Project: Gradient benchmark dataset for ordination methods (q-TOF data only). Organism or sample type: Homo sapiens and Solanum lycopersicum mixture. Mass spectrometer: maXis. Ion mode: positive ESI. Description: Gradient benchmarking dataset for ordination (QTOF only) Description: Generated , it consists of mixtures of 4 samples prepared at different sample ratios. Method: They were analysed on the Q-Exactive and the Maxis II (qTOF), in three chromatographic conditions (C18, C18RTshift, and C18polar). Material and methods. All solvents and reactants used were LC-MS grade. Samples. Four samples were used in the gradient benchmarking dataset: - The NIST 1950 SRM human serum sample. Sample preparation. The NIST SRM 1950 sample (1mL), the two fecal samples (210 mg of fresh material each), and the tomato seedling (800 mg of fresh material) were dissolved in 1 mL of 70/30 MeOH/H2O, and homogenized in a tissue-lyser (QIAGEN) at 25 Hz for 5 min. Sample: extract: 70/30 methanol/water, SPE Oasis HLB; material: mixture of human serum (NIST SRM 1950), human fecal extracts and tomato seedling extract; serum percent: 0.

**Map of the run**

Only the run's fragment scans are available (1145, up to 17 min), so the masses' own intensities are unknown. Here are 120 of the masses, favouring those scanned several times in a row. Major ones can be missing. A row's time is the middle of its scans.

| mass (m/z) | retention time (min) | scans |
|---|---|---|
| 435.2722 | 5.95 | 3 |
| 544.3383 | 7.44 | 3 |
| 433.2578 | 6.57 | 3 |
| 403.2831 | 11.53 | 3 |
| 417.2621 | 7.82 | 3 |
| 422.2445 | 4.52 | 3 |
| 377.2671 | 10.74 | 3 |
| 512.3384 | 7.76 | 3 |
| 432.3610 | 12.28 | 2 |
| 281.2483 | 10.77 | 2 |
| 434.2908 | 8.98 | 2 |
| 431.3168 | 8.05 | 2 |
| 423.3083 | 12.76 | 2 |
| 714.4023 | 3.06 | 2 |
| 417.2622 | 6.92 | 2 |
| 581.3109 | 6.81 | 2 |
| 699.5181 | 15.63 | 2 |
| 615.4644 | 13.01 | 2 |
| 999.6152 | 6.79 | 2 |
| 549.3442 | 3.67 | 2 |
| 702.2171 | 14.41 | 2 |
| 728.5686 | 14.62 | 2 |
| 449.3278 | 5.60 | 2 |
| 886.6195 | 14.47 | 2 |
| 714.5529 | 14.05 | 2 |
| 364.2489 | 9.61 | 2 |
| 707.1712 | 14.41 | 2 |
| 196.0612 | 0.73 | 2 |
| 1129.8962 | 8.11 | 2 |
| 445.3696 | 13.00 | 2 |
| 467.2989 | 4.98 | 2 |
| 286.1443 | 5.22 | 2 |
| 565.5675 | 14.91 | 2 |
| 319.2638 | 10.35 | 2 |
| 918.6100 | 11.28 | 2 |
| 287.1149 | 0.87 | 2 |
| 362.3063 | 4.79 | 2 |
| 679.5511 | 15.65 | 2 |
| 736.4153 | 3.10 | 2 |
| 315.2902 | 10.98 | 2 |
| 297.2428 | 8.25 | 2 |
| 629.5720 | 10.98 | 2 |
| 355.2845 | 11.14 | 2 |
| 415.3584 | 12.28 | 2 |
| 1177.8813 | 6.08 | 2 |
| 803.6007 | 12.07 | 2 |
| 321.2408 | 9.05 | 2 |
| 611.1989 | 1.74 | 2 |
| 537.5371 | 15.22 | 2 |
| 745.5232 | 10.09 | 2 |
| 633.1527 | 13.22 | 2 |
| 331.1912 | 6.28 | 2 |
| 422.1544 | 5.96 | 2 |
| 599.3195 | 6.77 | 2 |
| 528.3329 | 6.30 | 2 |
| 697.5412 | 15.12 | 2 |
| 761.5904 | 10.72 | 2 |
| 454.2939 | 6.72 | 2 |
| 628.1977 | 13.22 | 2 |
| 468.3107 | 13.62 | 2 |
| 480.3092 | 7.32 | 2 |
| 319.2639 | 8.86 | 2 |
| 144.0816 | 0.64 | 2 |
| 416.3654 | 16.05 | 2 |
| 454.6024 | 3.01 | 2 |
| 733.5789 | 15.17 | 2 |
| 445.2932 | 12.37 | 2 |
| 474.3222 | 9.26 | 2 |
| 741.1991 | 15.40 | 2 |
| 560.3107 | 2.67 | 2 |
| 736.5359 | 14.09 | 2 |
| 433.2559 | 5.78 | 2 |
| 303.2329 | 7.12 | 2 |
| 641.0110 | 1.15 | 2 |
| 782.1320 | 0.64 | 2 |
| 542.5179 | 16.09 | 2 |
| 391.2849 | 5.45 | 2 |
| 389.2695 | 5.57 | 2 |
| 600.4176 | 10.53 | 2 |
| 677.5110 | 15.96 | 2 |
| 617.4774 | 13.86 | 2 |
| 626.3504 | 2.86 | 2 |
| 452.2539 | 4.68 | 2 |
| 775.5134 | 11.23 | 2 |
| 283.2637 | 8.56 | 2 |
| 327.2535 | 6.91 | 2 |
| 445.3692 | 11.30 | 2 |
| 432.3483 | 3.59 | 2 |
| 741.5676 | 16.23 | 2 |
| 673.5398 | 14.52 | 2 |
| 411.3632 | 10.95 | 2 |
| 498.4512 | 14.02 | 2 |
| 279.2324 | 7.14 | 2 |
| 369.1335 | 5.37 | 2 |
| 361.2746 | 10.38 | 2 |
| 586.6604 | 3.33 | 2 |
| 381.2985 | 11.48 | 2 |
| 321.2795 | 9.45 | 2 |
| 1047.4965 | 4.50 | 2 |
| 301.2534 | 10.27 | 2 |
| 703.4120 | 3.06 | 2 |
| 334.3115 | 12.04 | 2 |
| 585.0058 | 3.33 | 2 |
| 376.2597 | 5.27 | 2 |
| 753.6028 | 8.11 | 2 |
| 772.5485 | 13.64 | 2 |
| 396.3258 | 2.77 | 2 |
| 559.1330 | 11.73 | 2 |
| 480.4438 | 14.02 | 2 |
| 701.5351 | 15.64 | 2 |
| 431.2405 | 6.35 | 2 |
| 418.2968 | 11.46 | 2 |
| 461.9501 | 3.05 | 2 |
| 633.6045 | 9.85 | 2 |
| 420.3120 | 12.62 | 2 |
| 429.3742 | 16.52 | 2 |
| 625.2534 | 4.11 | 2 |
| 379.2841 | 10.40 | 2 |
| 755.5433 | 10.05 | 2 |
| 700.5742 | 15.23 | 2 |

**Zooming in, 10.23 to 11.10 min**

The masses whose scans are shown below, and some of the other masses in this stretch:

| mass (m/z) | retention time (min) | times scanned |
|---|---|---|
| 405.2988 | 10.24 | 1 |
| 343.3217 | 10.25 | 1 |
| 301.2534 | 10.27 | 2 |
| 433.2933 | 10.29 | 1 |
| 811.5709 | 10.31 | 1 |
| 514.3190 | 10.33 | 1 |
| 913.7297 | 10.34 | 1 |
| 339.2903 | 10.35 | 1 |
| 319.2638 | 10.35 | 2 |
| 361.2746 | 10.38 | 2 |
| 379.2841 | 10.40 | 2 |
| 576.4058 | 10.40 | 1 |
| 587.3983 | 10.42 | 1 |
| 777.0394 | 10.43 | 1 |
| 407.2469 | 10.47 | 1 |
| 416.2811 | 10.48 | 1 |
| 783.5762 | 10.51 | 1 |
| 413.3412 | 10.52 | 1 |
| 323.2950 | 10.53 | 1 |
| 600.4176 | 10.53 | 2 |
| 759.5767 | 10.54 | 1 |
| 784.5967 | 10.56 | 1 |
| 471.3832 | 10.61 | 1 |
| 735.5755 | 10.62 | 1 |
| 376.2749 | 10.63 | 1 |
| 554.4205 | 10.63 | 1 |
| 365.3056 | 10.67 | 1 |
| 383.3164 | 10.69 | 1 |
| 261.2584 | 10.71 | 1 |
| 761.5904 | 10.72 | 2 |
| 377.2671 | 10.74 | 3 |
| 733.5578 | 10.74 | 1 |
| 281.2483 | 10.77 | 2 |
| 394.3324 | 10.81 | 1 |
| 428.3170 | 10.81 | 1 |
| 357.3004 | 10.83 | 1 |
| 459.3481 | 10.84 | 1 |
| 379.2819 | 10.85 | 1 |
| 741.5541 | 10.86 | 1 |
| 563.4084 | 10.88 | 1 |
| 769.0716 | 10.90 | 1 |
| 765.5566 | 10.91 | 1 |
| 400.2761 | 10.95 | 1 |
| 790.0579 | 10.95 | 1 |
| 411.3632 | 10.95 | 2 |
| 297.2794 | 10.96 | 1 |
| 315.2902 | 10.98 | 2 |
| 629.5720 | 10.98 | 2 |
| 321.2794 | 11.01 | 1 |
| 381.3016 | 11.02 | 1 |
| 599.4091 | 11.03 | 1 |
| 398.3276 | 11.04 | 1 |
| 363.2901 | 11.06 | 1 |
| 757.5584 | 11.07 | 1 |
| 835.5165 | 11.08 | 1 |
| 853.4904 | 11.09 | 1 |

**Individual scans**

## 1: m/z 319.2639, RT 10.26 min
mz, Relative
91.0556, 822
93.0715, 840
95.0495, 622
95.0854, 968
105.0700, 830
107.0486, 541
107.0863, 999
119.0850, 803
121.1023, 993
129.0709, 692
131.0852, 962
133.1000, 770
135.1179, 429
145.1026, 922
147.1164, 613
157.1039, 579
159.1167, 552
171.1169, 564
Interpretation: Tentatively the lipid FA 20:4 methyl ester (C21H34O2, [M+H]+).

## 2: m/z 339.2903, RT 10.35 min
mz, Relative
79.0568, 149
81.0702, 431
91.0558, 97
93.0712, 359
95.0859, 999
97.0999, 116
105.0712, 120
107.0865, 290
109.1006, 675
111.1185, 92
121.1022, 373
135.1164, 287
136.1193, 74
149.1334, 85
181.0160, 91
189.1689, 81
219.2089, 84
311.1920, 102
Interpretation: Ion formula probably C21H39O3+. Another ion of the same compound would help confirm this.
Assigned peaks:
81.0702 = C6H9+
95.0859 = C7H11+
107.0865 = C8H11+
109.1006 = C8H13+
121.1022 = C9H13+
135.1164 = C10H15+
149.1334 = C11H17+

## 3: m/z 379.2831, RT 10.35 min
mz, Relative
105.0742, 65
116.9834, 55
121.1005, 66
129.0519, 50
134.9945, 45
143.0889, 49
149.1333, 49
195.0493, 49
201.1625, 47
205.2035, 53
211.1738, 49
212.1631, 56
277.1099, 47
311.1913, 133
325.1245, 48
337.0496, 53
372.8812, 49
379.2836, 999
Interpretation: Ion formula probably C23H39O4+. This scan alone may not settle the call.

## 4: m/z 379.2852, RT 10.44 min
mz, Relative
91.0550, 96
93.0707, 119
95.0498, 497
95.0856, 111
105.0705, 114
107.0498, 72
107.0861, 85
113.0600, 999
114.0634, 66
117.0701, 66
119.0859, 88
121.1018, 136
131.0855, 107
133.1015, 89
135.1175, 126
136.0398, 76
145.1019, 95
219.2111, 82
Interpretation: Likely formula C23H38O4 ([M+H]+, ion C23H39O4+).
Chance of each structure for C23H38O4 [M+H]+:
Persenone A, CCCCCC=CCC=CCCCCCC=CC(=O)CC(O)COC(C)=O: 49%
none of these: 51%
Assigned peaks:
91.0550 = C7H7+
93.0707 = C7H9+
95.0498 = C6H7O+
95.0856 = C7H11+
105.0705 = C8H9+
107.0498 = C7H7O+
107.0861 = C8H11+
113.0600 = C6H9O2+
117.0701 = C9H9+
119.0859 = C9H11+
121.1018 = C9H13+
131.0855 = C10H11+
133.1015 = C10H13+
135.1175 = C10H15+
145.1019 = C11H13+
219.2111 = C16H27+

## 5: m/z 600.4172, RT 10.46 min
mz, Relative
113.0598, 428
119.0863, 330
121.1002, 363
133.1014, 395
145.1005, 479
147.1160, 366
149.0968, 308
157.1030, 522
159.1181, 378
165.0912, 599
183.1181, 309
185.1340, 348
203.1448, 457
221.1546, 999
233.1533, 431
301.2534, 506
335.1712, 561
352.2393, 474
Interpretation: By mass alone: 149.0968 C10H13O+, 133.1014 C10H13+, 113.0598 C6H9O2+.

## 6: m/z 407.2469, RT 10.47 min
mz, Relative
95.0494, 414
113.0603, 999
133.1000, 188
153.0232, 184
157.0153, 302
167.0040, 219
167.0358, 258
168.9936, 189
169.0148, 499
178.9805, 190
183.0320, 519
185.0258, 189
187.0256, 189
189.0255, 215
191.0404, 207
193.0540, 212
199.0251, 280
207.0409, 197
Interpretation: By mass alone: 113.0603 C6H9O2+, 95.0494 C6H7O+.

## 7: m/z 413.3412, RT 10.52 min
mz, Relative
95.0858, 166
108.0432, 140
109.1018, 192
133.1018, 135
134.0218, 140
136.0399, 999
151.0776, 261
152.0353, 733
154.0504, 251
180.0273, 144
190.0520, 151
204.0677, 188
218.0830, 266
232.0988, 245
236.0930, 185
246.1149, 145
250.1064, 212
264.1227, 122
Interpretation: Ion formula probably C28H45O2+. This scan alone may not settle the call. Much of the strong signal is not assigned to this ion.

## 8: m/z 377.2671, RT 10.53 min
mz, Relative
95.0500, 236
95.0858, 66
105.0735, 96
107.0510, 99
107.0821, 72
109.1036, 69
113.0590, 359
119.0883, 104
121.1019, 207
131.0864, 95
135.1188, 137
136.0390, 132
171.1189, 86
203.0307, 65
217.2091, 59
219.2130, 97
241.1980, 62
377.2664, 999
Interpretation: By mass alone: 121.1019 C9H13+, 107.0821 C3H11N2O2+, 95.0858 C7H11+.

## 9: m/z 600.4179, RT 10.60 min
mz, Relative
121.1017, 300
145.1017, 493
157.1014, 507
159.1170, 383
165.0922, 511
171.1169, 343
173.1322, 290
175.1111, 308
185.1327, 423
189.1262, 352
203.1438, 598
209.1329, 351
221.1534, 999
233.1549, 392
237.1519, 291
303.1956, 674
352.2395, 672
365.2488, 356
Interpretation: By mass alone: 173.1322 C13H17+, 171.1169 C13H15+, 159.1170 C12H15+, 157.1014 C12H13+, 145.1017 C11H13+, 121.1017 C9H13+.

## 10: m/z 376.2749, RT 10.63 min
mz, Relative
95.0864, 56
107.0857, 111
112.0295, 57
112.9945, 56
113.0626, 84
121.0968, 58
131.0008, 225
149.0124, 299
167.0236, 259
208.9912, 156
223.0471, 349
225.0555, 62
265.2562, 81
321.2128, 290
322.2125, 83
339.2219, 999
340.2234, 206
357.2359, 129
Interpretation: By mass alone: 121.0968 C4H13N2O2+, 107.0857 C8H11+.

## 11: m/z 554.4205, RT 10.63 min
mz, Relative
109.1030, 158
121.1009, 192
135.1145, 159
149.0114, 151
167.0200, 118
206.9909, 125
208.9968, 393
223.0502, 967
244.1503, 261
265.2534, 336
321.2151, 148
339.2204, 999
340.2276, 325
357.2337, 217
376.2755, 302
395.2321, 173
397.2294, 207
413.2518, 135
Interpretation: Ion formula probably C35H56NO4+. Much of the strong signal is not assigned to this ion.

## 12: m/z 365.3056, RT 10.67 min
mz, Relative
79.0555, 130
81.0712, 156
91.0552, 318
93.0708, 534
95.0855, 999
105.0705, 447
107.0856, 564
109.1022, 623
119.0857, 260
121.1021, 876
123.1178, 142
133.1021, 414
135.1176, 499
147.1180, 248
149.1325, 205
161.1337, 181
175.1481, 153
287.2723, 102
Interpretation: Ion formula probably C23H41O3+. Another ion of the same compound would help confirm this.
Assigned peaks:
91.0552 = C7H7+
93.0708 = C7H9+
95.0855 = C7H11+
105.0705 = C8H9+
107.0856 = C8H11+
109.1022 = C8H13+
119.0857 = C9H11+
121.1021 = C9H13+
123.1178 = C9H15+
133.1021 = C10H13+
135.1176 = C10H15+
149.1325 = C11H17+
175.1481 = C13H19+

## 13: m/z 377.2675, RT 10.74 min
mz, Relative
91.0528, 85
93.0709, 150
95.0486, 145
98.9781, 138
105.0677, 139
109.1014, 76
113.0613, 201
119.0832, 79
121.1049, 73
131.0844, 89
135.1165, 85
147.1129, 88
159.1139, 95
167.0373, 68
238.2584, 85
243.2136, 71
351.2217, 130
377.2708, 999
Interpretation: By mass alone: 147.1129 C6H15N2O2+, 135.1165 C10H15+, 109.1014 C8H13+.

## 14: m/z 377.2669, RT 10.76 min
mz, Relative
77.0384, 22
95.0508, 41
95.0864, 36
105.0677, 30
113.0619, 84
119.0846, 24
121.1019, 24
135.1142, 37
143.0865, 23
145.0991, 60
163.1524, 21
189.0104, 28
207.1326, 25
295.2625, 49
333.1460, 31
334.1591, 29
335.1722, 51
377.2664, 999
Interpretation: By mass alone: 121.1019 C9H13+, 77.0384 C6H5+.

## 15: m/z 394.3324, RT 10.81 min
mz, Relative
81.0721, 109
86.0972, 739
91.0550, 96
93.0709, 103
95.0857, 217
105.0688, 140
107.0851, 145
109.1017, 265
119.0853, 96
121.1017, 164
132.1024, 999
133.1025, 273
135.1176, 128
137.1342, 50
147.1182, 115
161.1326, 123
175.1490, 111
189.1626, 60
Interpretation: Tentatively the lipid FA 18:2 amide of leucine (C24H43NO3, [M+H]+).
Assigned peaks:
86.0972 = C5H12N+
91.0550 = C7H7+
95.0857 = C7H11+
107.0851 = C8H11+
109.1017 = C8H13+
119.0853 = C9H11+
121.1017 = C9H13+
132.1024 = C6H14NO2+
135.1176 = C10H15+
161.1326 = C12H17+
175.1490 = C13H19+

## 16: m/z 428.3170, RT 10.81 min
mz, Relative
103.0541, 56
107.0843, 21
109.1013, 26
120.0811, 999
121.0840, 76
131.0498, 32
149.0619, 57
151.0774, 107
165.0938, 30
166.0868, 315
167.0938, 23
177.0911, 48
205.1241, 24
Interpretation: Tentatively the lipid FA 18:2 amide of phenylalanine (C27H41NO3, [M+H]+).
Assigned peaks:
103.0541 = C8H7+
120.0811 = C8H10N+
166.0868 = C9H12NO2+
177.0911 = C11H13O2+

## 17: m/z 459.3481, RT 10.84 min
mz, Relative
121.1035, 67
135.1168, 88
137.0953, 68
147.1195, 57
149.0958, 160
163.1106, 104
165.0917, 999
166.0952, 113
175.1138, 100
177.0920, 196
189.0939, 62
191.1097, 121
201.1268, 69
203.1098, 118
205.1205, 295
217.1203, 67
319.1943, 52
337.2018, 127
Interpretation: Ion formula probably C29H47O4+. This scan alone may not settle the call.
Assigned peaks:
135.1168 = C10H15+
137.0953 = C9H13O+
149.0958 = C10H13O+
165.0917 = C10H13O2+
177.0920 = C11H13O2+
201.1268 = C14H17O+

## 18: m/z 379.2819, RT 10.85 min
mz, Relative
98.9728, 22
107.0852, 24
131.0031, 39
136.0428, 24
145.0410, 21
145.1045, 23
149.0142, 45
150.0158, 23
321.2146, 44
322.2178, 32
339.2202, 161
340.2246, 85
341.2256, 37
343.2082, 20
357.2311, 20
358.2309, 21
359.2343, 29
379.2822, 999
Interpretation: Composition C21H40NaO4+; not identified further. Another ion of the same compound would help confirm this.

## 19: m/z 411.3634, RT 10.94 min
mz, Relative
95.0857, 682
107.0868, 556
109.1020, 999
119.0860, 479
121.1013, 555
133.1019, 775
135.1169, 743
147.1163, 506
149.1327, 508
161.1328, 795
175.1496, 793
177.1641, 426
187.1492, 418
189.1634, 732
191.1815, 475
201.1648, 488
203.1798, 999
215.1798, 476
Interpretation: Likely formula C29H46O ([M+H]+, ion C29H47O+).
Chance of each structure for C29H46O [M+H]+:
CC1(C)CCC2CCC3(C)C(=CCC4C5(C)CCC(=O)C(C)(C)C5CCC43C)C2C1: 26%
CC1CCC2(C)CCC3(C)C(=CCC4C5(C)CCC(=O)C(C)C5CCC43C)C2C1C: 3%
none of these: 71%
Assigned peaks:
95.0857 = C7H11+
109.1020 = C8H13+
119.0860 = C9H11+
121.1013 = C9H13+
133.1019 = C10H13+
135.1169 = C10H15+
147.1163 = C11H15+
149.1327 = C11H17+
161.1328 = C12H17+
177.1641 = C13H21+
187.1492 = C14H19+
189.1634 = C14H21+
201.1648 = C15H21+
203.1798 = C15H23+
215.1798 = C16H23+

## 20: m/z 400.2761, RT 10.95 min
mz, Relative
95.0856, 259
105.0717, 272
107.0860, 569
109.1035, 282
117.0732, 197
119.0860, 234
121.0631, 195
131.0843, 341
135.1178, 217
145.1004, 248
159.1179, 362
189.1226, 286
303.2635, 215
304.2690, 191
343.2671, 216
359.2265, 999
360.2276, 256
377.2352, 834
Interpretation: By mass alone: 119.0860 C9H11+, 107.0860 C8H11+, 95.0856 C7H11+.

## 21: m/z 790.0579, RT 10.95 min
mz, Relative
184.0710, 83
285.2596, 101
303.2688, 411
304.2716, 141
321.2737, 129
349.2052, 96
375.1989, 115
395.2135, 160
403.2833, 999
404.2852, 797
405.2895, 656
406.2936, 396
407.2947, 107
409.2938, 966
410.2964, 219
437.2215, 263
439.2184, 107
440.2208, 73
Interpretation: Unknown.

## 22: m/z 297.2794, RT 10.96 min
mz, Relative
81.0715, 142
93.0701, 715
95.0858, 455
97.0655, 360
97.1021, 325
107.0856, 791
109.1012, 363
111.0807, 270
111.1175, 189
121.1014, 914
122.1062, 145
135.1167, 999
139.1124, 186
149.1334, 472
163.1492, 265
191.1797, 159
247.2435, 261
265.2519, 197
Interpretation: Likely formula C19H36O2 ([M+H]+, ion C19H37O2+).
Assigned peaks:
93.0701 = C7H9+
95.0858 = C7H11+
97.0655 = C6H9O+
97.1021 = C7H13+
107.0856 = C8H11+
109.1012 = C8H13+
111.0807 = C7H11O+
111.1175 = C8H15+
121.1014 = C9H13+
135.1167 = C10H15+
139.1124 = C9H15O+
149.1334 = C11H17+
265.2519 = C18H33O+ (CH4O lost)

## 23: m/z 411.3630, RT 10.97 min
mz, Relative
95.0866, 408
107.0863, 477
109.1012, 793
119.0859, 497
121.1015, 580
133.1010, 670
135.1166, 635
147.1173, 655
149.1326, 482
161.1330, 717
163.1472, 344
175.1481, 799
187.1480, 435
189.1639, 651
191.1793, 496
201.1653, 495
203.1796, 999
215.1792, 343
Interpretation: Likely formula C29H46O ([M+H]+, ion C29H47O+). Class: Prenol lipids.
Chance of each structure for C29H46O [M+H]+:
CC1(C)CCC2CCC3(C)C(=CCC4C5(C)CCC(=O)C(C)(C)C5CCC43C)C2C1: 26%
CC1CCC2(C)CCC3(C)C(=CCC4C5(C)CCC(=O)C(C)C5CCC43C)C2C1C: 3%
none of these: 71%
Assigned peaks:
107.0863 = C8H11+
109.1012 = C8H13+
119.0859 = C9H11+
121.1015 = C9H13+
133.1010 = C10H13+
135.1166 = C10H15+
147.1173 = C11H15+
149.1326 = C11H17+
161.1330 = C12H17+
175.1481 = C13H19+
187.1480 = C14H19+
189.1639 = C14H21+
191.1793 = C14H23+
203.1796 = C15H23+
215.1792 = C16H23+

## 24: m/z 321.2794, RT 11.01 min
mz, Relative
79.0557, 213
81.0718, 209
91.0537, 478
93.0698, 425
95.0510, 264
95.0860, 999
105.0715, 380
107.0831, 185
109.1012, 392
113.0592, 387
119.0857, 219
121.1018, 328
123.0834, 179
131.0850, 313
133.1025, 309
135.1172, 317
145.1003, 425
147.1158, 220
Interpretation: Likely formula C21H36O2 ([M+H]+, ion C21H37O2+).
Chance of each structure for C21H36O2 [M+H]+:
pregnanediol, CC(O)C1CCC2C3CCC4CC(O)CCC4(C)C3CCC12C: 10%
bolasterone m, CC1CC2CC(O)CCC2(C)C2CCC3(C)C(CCC3(C)O)C12: 6%
CC12CCCC(CO)C1CCC1C2CCC2(C)C1CCC2(C)O: 4%
none of these: 80%
Assigned peaks:
91.0537 = C7H7+
93.0698 = C7H9+
95.0860 = C7H11+
109.1012 = C8H13+
113.0592 = C6H9O2+
119.0857 = C9H11+
121.1018 = C9H13+
131.0850 = C10H11+
135.1172 = C10H15+

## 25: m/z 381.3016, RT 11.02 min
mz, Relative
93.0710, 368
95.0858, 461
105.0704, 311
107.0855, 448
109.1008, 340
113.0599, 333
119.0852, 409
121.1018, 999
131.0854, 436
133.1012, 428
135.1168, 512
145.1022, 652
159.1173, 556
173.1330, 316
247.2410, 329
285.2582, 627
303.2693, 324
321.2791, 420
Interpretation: Likely formula C23H40O4 ([M+H]+, ion C23H41O4+).
Assigned peaks:
95.0858 = C7H11+
105.0704 = C8H9+
107.0855 = C8H11+
109.1008 = C8H13+
113.0599 = C6H9O2+
119.0852 = C9H11+
121.1018 = C9H13+
131.0854 = C10H11+
133.1012 = C10H13+
135.1168 = C10H15+
145.1022 = C11H13+
159.1173 = C12H15+
173.1330 = C13H17+
285.2582 = C21H33+
303.2693 = C21H35O+ (C2H6O3 lost)
321.2791 = C21H37O2+ (C2H4O2 lost)

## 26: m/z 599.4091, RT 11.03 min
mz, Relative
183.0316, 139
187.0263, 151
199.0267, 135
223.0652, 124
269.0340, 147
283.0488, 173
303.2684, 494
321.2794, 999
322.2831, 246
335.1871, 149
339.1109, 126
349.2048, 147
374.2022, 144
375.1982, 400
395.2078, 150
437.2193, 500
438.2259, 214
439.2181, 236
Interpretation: No confident match or formula.

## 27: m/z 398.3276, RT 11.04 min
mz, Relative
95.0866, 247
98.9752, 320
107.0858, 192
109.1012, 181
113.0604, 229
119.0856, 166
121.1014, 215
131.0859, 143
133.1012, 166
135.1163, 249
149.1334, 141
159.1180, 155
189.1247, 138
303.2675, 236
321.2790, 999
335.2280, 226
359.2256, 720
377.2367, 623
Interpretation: Elutes with scan 25, and together they fit one molecule, C23H40O4, as [M+H]+ there and [M+NH4]+ here. So this ion is probably C23H44NO4+.
Chance of each structure for C23H40O4 [M+NH4]+:
Persin, CCCCCC=CCC=CCCCCCCCC(=O)CC(O)COC(C)=O: 17%
none of these: 83%
Assigned peaks:
107.0858 = C8H11+
109.1012 = C8H13+
113.0604 = C6H9O2+
119.0856 = C9H11+
121.1014 = C9H13+
131.0859 = C10H11+
133.1012 = C10H13+
135.1163 = C10H15+
149.1334 = C11H17+
303.2675 = C21H35O+
321.2790 = C21H37O2+ (C2H7NO2 lost)

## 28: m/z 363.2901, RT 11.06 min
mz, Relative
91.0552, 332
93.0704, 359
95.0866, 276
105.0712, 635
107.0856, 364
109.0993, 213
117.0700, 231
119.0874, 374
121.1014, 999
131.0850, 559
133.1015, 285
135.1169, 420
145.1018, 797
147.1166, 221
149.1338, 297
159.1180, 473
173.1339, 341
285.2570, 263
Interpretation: Elutes with scan 25, and the two masses fit one molecule, C23H40O4, as [M+H]+ there and [M+H-H2O]+ here. So this ion is probably C23H39O3+.
Assigned peaks:
91.0552 = C7H7+
93.0704 = C7H9+
107.0856 = C8H11+
117.0700 = C9H9+
121.1014 = C9H13+
131.0850 = C10H11+
133.1015 = C10H13+
135.1169 = C10H15+
145.1018 = C11H13+
147.1166 = C11H15+
285.2570 = C21H33+ (C2H6O3 lost)

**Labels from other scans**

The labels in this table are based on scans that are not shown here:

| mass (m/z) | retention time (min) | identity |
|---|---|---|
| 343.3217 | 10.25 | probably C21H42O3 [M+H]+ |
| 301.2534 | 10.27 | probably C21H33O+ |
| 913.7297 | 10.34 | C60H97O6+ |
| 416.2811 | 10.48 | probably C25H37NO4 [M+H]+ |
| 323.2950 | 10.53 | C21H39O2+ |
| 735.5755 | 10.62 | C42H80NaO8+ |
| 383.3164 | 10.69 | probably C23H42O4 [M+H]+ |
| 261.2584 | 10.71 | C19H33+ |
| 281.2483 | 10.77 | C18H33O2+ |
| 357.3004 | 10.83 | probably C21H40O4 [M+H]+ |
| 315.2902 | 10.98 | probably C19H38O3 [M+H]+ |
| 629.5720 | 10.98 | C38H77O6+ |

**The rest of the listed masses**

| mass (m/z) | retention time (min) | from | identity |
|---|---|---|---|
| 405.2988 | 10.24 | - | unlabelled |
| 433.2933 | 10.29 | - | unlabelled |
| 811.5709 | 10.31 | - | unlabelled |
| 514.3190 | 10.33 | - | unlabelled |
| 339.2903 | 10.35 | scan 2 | tentatively C21H39O3+ |
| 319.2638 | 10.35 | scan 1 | tentatively FA 20:4 methyl ester, C21H34O2 [M+H]+ |
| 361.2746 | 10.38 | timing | probably [M+H-H2O]+ of the molecule that gives 379.2841 (C23H38O4) |
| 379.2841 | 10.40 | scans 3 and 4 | probably C23H38O4 [M+H]+ |
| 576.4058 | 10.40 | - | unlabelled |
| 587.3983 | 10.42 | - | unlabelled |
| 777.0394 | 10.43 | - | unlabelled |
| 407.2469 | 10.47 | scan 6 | unlabelled |
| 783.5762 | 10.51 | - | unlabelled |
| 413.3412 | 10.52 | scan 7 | tentatively C28H45O2+ (the spectrum may be mixed) |
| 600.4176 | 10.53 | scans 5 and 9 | unlabelled |
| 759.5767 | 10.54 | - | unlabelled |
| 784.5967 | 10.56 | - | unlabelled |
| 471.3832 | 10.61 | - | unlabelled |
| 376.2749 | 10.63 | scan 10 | unlabelled |
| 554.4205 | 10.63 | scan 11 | tentatively C35H56NO4+ (the spectrum may be mixed) |
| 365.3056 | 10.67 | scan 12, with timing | probably [M+H-H2O]+ of the molecule that gives 383.3164 (C23H42O4) |
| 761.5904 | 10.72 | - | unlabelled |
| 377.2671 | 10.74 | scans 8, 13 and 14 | unlabelled |
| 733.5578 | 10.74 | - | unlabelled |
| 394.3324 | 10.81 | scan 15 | tentatively FA 18:2 amide of leucine, C24H43NO3 [M+H]+ |
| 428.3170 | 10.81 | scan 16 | tentatively FA 18:2 amide of phenylalanine, C27H41NO3 [M+H]+ |
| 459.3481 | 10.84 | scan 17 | tentatively C29H47O4+ |
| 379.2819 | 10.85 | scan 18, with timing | probably [M+Na]+ of the molecule that gives 357.3004 (C21H40O4) |
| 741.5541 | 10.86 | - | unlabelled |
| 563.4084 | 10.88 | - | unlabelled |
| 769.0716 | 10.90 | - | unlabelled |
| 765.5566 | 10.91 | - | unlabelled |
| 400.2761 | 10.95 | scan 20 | unlabelled |
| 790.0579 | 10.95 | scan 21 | unlabelled |
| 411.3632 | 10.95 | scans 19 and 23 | probably C29H46O [M+H]+ |
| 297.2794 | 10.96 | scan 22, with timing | probably [M+H-H2O]+ of the molecule that gives 315.2902 (C19H38O3) |
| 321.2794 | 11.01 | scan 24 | probably C21H36O2 [M+H]+ |
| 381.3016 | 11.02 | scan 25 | probably C23H40O4 [M+H]+ |
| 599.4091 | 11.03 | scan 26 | unlabelled |
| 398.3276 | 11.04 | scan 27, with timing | probably [M+NH4]+ of the molecule that gives 381.3016 (C23H40O4) |
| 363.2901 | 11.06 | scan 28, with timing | probably [M+H-H2O]+ of the molecule that gives 381.3016 (C23H40O4) |
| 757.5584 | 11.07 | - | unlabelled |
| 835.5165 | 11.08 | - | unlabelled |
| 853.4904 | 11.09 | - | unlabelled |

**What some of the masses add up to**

- At 10.40 min, 2 masses probably come from one molecule, C23H38O4: 379.2841 [M+H]+ and 361.2746 [M+H-H2O]+.
- At 10.69 min, 2 masses probably come from one molecule, C23H42O4: 383.3164 [M+H]+ and 365.3056 [M+H-H2O]+.
- At 10.83 min, 2 masses probably come from one molecule, C21H40O4: 357.3004 [M+H]+ and 379.2819 [M+Na]+.
- At 10.98 min, 2 masses probably come from one molecule, C19H38O3: 315.2902 [M+H]+ and 297.2794 [M+H-H2O]+.
- At 11.02 min, 3 masses probably come from one molecule, C23H40O4: 381.3016 [M+H]+, 398.3276 [M+NH4]+ and 363.2901 [M+H-H2O]+.